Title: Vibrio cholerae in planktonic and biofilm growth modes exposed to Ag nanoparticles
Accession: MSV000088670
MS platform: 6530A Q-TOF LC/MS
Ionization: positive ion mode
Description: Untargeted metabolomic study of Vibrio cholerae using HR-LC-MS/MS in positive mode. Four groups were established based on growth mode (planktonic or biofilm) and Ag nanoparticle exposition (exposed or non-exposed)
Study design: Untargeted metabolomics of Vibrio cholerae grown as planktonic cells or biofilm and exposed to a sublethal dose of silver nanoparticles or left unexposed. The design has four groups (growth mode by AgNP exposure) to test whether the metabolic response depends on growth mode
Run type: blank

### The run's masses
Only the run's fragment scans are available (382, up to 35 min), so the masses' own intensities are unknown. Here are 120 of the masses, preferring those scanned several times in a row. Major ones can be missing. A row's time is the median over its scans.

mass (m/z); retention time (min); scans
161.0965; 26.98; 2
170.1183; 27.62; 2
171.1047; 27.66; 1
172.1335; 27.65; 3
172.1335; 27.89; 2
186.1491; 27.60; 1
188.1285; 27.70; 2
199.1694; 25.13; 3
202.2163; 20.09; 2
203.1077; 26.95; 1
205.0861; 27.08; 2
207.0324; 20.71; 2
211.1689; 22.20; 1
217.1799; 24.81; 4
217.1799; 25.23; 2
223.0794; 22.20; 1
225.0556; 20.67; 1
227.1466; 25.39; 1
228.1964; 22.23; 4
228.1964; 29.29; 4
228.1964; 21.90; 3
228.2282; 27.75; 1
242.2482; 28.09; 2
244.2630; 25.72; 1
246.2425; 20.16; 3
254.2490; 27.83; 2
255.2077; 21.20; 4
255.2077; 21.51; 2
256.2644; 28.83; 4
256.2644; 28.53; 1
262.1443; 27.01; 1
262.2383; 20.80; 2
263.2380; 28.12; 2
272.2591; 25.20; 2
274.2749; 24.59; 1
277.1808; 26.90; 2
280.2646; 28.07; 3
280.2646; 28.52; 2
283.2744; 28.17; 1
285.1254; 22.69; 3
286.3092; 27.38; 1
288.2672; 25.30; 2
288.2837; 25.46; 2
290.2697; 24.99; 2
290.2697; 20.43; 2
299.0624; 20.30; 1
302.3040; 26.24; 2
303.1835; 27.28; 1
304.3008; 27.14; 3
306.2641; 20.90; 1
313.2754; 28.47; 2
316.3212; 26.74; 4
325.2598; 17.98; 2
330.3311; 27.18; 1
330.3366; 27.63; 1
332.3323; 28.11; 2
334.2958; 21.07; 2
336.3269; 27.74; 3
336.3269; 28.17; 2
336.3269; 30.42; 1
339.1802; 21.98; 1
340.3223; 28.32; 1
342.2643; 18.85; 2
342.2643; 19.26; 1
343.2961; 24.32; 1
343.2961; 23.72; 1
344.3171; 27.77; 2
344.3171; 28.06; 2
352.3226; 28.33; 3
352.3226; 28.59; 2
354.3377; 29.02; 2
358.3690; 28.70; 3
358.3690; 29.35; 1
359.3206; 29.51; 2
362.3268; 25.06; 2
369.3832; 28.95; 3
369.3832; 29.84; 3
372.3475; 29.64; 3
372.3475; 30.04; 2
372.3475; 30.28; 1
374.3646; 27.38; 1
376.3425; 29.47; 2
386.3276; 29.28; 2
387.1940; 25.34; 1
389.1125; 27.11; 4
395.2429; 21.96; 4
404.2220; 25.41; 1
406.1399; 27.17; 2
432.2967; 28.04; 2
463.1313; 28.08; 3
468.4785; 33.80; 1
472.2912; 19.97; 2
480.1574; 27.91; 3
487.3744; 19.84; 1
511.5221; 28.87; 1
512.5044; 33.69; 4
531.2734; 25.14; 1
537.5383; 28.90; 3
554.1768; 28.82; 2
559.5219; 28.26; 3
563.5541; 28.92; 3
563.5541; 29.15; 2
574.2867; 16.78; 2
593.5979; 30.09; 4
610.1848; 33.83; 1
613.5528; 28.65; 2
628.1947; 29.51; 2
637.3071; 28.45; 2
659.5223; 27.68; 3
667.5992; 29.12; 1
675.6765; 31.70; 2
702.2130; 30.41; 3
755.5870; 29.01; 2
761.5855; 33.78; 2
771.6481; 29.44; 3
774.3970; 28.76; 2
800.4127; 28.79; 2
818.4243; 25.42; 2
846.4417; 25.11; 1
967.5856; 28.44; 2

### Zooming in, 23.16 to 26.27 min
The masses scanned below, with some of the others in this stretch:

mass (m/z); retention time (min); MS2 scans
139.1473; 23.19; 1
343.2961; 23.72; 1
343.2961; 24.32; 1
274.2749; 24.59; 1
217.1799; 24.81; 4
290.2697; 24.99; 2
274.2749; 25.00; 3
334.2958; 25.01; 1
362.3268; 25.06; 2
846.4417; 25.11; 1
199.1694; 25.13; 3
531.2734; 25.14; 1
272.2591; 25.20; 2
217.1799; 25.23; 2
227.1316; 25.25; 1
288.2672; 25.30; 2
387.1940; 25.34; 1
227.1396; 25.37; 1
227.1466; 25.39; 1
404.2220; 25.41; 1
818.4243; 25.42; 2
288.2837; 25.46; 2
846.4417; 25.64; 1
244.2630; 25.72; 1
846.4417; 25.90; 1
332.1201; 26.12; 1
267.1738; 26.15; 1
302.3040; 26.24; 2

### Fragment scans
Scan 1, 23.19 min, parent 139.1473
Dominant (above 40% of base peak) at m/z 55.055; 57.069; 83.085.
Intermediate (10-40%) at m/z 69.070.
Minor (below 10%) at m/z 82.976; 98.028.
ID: Composition C10H19+; not identified further.
Chance of each structure for C10H20O [M+H-H2O]+:
2,7-dimethyloct-6-en-2-ol, CC(C)=CCCCC(C)(C)O, p=0.22
2-Decanone, CCCCCCCCC(C)=O, p=0.09
Menthol(-), CC1CCC(C(C)C)C(O)C1, p=0.08
Dihydromyrcenol, C=CC(C)CCCC(C)(C)O, p=0.05
not listed, p=0.56
Peak assignments:
83.085 C6H11+ (C4H8 lost)
69.070 C5H9+ (C5H10 lost)
57.069 C4H9+ (C6H10 lost)
55.055 C4H7+ (C6H12 lost)

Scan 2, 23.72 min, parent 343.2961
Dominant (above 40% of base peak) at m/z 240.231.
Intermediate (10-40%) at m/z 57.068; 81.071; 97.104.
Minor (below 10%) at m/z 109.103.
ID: Composition C19H39N2O3+; not identified further.
Peak assignments:
240.231 C15H30NO+
81.071 C6H9+

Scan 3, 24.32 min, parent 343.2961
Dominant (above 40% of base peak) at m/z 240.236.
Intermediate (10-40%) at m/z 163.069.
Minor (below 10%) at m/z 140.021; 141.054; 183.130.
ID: Tentative composition C19H39N2O3+. Much of the strong signal is not assigned to this ion.

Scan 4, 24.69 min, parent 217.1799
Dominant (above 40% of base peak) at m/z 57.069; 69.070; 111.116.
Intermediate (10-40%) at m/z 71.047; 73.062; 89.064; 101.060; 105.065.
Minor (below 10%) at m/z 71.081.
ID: Likely formula C12H24O3 ([M+H]+, ion C12H25O3+).
Chance of each structure for C12H24O3 [M+H]+:
CC(C)C(=O)OCC(C)(C)C(O)C(C)C, p=0.28
(1-hydroxy-2,2,4-trimethylpentan-3-yl) 2-methylpropanoate, CC(C)C(=O)OC(C(C)C)C(C)(C)CO, p=0.07
3-hydroxy-2,4,4-trimethylpentyl 2-methylpropanoate, CC(C)C(=O)OCC(C)C(O)C(C)(C)C, p=0.03
CC(C)C(=O)OC(C(C)CO)C(C)(C)C, p=0.03
not listed, p=0.59
Peak assignments:
111.116 C8H15+
101.060 C5H9O2+
69.070 C5H9+
57.069 C4H9+

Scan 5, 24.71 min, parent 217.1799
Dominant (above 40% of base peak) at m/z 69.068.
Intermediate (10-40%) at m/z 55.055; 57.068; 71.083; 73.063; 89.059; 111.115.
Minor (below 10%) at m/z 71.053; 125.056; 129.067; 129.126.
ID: Tentative composition C12H25O3+. This scan alone may not settle the call.

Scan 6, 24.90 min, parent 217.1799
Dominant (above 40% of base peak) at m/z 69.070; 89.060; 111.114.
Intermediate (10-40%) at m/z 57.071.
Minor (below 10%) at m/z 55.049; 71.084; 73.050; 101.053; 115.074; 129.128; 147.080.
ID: Likely formula C12H24O3 ([M+H]+, ion C12H25O3+).
Chance of each structure for C12H24O3 [M+H]+:
CC(C)C(=O)OCC(C)(C)C(O)C(C)C, p=0.28
(1-hydroxy-2,2,4-trimethylpentan-3-yl) 2-methylpropanoate, CC(C)C(=O)OC(C(C)C)C(C)(C)CO, p=0.07
3-hydroxy-2,4,4-trimethylpentyl 2-methylpropanoate, CC(C)C(=O)OCC(C)C(O)C(C)(C)C, p=0.03
CC(C)C(=O)OC(C(C)CO)C(C)(C)C, p=0.03
not listed, p=0.59
Peak assignments:
115.074 C6H11O2+
69.070 C5H9+
57.071 C4H9+

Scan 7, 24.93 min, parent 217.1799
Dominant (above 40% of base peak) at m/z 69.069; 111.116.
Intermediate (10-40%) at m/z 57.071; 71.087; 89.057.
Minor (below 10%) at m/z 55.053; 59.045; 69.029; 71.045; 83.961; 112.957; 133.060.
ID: Likely formula C12H24O3 ([M+H]+, ion C12H25O3+). This scan alone may not settle the call.
Chance of each structure for C12H24O3 [M+H]+:
CC(C)C(=O)OCC(C)(C)C(O)C(C)C, p=0.15
(1-hydroxy-2,2,4-trimethylpentan-3-yl) 2-methylpropanoate, CC(C)C(=O)OC(C(C)C)C(C)(C)CO, p=0.04
not listed, p=0.81
Peak assignments:
111.116 C8H15+
69.069 C5H9+
57.071 C4H9+

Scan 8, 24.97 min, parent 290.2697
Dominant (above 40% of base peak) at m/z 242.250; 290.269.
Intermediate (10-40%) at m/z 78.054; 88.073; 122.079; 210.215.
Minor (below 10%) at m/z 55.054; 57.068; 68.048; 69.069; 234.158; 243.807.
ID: Composition C16H36NO3+; not identified further. This scan alone may not settle the call.

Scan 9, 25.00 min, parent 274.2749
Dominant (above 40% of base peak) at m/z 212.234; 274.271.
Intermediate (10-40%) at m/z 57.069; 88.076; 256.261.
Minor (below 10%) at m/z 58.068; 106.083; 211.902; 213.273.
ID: Composition C16H36NO2+; not identified further. This scan alone may not settle the call.

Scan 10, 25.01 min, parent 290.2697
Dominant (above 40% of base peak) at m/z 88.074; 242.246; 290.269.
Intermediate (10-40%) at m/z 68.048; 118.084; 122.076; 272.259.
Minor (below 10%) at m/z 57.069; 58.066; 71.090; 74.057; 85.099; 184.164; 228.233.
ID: Tentatively N,N-bis(2-hydroxyethyl)dodecan-1-amine oxide, CCCCCCCCCCCC[N+]([O-])(CCO)CCO or a related isomer (C16H35NO3, [M+H]+). This scan alone may not settle the call.
Peak assignments:
290.269 C16H36NO3+ (precursor)
272.259 C16H34NO2+ (H2O lost)
242.246 C15H32NO+ (CH4O2 lost)
228.233 C14H30NO+ (C2H6O2 lost)
57.069 C4H9+

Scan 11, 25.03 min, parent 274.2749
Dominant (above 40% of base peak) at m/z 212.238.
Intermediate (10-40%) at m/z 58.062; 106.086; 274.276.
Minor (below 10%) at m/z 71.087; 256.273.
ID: Likely formula C16H35NO2 ([M+H]+, ion C16H36NO2+).
Chance of each structure for C16H35NO2 [M+H]+:
2-[2-(dodecylamino)ethoxy]ethanol, CCCCCCCCCCCCNCCOCCO, p=0.08
Lauryldiethanolamine, CCCCCCCCCCCCN(CCO)CCO, p=0.05
not listed, p=0.87
Peak assignments:
274.276 C16H36NO2+ (precursor)
212.238 C14H30N+ (C2H6O2 lost)
106.086 C4H12NO2+

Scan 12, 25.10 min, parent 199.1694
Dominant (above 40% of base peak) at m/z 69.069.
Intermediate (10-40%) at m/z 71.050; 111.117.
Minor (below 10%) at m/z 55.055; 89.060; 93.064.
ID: Composition C12H23O2+; not identified further.
Peak assignments:
111.117 C8H15+ (C4H8O2 lost)
71.050 C4H7O+
69.069 C5H9+
55.055 C4H7+

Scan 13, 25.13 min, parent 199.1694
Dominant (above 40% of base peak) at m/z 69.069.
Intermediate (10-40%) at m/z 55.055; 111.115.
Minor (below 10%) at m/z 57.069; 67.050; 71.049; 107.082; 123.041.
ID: Likely formula C12H22O2 ([M+H]+, ion C12H23O2+).
Peak assignments:
69.069 C5H9+
57.069 C4H9+
55.055 C4H7+

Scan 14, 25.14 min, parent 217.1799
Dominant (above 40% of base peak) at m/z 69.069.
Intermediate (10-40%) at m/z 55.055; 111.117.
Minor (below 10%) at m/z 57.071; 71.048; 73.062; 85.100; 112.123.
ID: Likely formula C12H24O3 ([M+H]+, ion C12H25O3+).
Chance of each structure for C12H24O3 [M+H]+:
CC(C)C(=O)OCC(C)(C)C(O)C(C)C, p=0.28
(1-hydroxy-2,2,4-trimethylpentan-3-yl) 2-methylpropanoate, CC(C)C(=O)OC(C(C)C)C(C)(C)CO, p=0.07
3-hydroxy-2,4,4-trimethylpentyl 2-methylpropanoate, CC(C)C(=O)OCC(C)C(O)C(C)(C)C, p=0.03
CC(C)C(=O)OC(C(C)CO)C(C)(C)C, p=0.03
not listed, p=0.59
Peak assignments:
111.117 C8H15+
69.069 C5H9+
57.071 C4H9+
55.055 C4H7+

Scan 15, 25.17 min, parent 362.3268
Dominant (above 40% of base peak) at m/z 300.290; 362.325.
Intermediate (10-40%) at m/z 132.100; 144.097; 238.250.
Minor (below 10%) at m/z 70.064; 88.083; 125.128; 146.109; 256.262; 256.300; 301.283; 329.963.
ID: Tentative composition C20H44NO4+.
Chance of each structure:
CCCCCCCCCCCCN(CCOCCO)CCOCCO as [M+H]+, p=0.16
2-dodecoxyethyl-tris(2-hydroxyethyl)azanium, CCCCCCCCCCCCOCC[N+](CCO)(CCO)CCO as [M]+, p=0.09
CC(C)CCCCCCCCCCOCCC[N+]([O-])(CCO)CCO as [M+H]+, p=0.08
N,N-bis(2-hydroxyethyl)-3-tridecoxypropan-1-amine oxide, CCCCCCCCCCCCCOCCC[N+]([O-])(CCO)CCO as [M+H]+, p=0.06
not listed, p=0.61
Peak assignments:
362.325 C20H44NO4+ (precursor)
300.290 C18H38NO2+ (C2H6O2 lost)
70.064 C4H8N+

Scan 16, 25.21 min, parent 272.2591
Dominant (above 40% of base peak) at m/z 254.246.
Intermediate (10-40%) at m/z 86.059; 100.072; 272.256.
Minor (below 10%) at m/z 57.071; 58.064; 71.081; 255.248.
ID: Likely formula C16H33NO2 ([M+H]+, ion C16H34NO2+).
Chance of each structure for C16H33NO2 [M+H]+:
CCCCCCCCCCCCN1CCOC(O)C1 (in silico), p=0.11
not listed, p=0.89
Peak assignments:
272.256 C16H34NO2+ (precursor)
254.246 C16H32NO+ (H2O lost)
86.059 C4H8NO+
58.064 C3H8N+

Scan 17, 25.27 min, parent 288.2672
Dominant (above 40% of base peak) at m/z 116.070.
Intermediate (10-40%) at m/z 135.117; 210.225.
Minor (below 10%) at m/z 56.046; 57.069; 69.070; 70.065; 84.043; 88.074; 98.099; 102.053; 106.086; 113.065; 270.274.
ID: By mass alone: 135.117 C10H15+, 70.065 C4H8N+, 57.069 C4H9+. No formula scored well. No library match.

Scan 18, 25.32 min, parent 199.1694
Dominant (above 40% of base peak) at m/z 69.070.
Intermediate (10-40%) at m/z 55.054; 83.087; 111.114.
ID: Composition C12H23O2+; not identified further.
Chance of each structure for C12H24O3 [M+H-H2O]+:
CC(C)C(=O)OCC(C)(C)C(O)C(C)C, p=0.11
not listed, p=0.89
Peak assignments:
69.070 C5H9+
55.054 C4H7+

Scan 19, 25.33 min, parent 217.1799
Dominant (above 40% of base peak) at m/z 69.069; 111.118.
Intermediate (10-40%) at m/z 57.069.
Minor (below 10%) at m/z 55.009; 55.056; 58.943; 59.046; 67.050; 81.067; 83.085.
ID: Likely formula C12H24O3 ([M+H]+, ion C12H25O3+).
Chance of each structure for C12H24O3 [M+H]+:
CC(C)C(=O)OCC(C)(C)C(O)C(C)C, p=0.28
(1-hydroxy-2,2,4-trimethylpentan-3-yl) 2-methylpropanoate, CC(C)C(=O)OC(C(C)C)C(C)(C)CO, p=0.07
3-hydroxy-2,4,4-trimethylpentyl 2-methylpropanoate, CC(C)C(=O)OCC(C)C(O)C(C)(C)C, p=0.03
CC(C)C(=O)OC(C(C)CO)C(C)(C)C, p=0.03
not listed, p=0.59
Peak assignments:
111.118 C8H15+
83.085 C6H11+
69.069 C5H9+
57.069 C4H9+

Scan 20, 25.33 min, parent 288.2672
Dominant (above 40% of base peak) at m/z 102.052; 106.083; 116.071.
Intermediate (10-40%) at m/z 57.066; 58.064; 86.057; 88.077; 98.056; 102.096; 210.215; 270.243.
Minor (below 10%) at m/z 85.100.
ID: By mass alone: 58.064 C3H8N+. No formula scored well. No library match.

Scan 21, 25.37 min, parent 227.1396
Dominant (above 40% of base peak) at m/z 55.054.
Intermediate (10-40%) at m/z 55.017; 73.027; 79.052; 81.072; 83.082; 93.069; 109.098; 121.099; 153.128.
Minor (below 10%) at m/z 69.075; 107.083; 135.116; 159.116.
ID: Tentative composition C11H19N2O3+.
Peak assignments:
153.128 C10H17O+ (CH2N2O2 lost)
135.116 C10H15+ (CH4N2O3 lost)
93.069 C7H9+
55.054 C4H7+
55.017 C3H3O+

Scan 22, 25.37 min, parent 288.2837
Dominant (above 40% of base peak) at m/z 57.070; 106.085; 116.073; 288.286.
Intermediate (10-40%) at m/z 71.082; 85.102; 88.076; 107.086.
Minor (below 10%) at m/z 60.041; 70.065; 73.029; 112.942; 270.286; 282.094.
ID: By mass alone: 88.076 C4H10NO+, 85.102 C6H13+, 73.029 C3H5O2+, 70.065 C4H8N+, 57.070 C4H9+. No formula scored well. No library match.

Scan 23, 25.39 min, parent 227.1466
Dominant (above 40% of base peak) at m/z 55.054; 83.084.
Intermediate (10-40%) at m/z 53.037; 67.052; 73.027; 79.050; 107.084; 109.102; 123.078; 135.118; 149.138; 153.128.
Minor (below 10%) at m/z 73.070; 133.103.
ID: By mass alone: 153.128 C10H17O+, 149.138 C5H17N4O+, 135.118 C10H15+, 55.054 C4H7+. No formula scored well. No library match.

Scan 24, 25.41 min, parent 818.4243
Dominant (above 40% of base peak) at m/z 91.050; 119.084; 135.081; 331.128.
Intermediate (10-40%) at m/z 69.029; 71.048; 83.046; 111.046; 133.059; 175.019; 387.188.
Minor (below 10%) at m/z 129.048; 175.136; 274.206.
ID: Tentative composition C46H56N7O7+. This scan alone may not settle the call.
Peak assignments:
135.081 C9H11O+
91.050 C2H7N2O2+

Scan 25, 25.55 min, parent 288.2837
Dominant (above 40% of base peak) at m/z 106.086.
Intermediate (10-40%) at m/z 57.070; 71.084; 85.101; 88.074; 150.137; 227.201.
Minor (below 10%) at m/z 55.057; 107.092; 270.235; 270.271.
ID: By mass alone: 85.101 C6H13+, 71.084 C5H11+, 57.070 C4H9+. No formula scored well. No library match.

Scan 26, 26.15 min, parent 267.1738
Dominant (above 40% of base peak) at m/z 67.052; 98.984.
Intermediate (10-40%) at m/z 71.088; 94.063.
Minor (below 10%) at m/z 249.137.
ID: Likely formula C12H27O4P ([M+H]+, ion C12H28O4P+).
Peak assignments:
98.984 H4O4P+

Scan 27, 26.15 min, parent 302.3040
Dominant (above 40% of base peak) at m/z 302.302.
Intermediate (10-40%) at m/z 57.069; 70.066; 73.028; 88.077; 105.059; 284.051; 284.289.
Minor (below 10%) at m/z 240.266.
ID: By mass alone: 73.028 C3H5O2+, 57.069 C4H9+. No formula scored well. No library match.

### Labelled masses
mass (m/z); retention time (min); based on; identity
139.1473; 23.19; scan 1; C10H19+
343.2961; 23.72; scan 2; C19H39N2O3+
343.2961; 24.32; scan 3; tentatively C19H39N2O3+ (the spectrum may be mixed)
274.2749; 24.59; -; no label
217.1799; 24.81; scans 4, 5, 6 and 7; probably C12H24O3 [M+H]+
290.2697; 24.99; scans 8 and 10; tentatively N,N-bis(2-hydroxyethyl)dodecan-1-amine oxide or an isomer, C16H35NO3 [M+H]+, usually a lab contaminant
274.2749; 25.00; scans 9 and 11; probably C16H35NO2 [M+H]+
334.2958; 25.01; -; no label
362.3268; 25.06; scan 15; tentatively C20H44NO4+
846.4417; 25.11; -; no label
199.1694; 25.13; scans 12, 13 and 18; probably C12H22O2 [M+H]+
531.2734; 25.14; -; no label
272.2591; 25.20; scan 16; probably C16H33NO2 [M+H]+
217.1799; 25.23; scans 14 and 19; probably C12H24O3 [M+H]+
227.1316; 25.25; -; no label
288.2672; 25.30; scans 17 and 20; no label
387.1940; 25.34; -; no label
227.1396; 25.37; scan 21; tentatively C11H19N2O3+
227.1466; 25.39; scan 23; no label
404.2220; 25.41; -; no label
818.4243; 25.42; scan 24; tentatively C46H56N7O7+
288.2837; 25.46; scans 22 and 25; no label
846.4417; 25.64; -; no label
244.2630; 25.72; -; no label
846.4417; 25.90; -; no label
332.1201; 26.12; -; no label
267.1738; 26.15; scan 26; probably C12H27O4P [M+H]+
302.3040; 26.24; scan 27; no label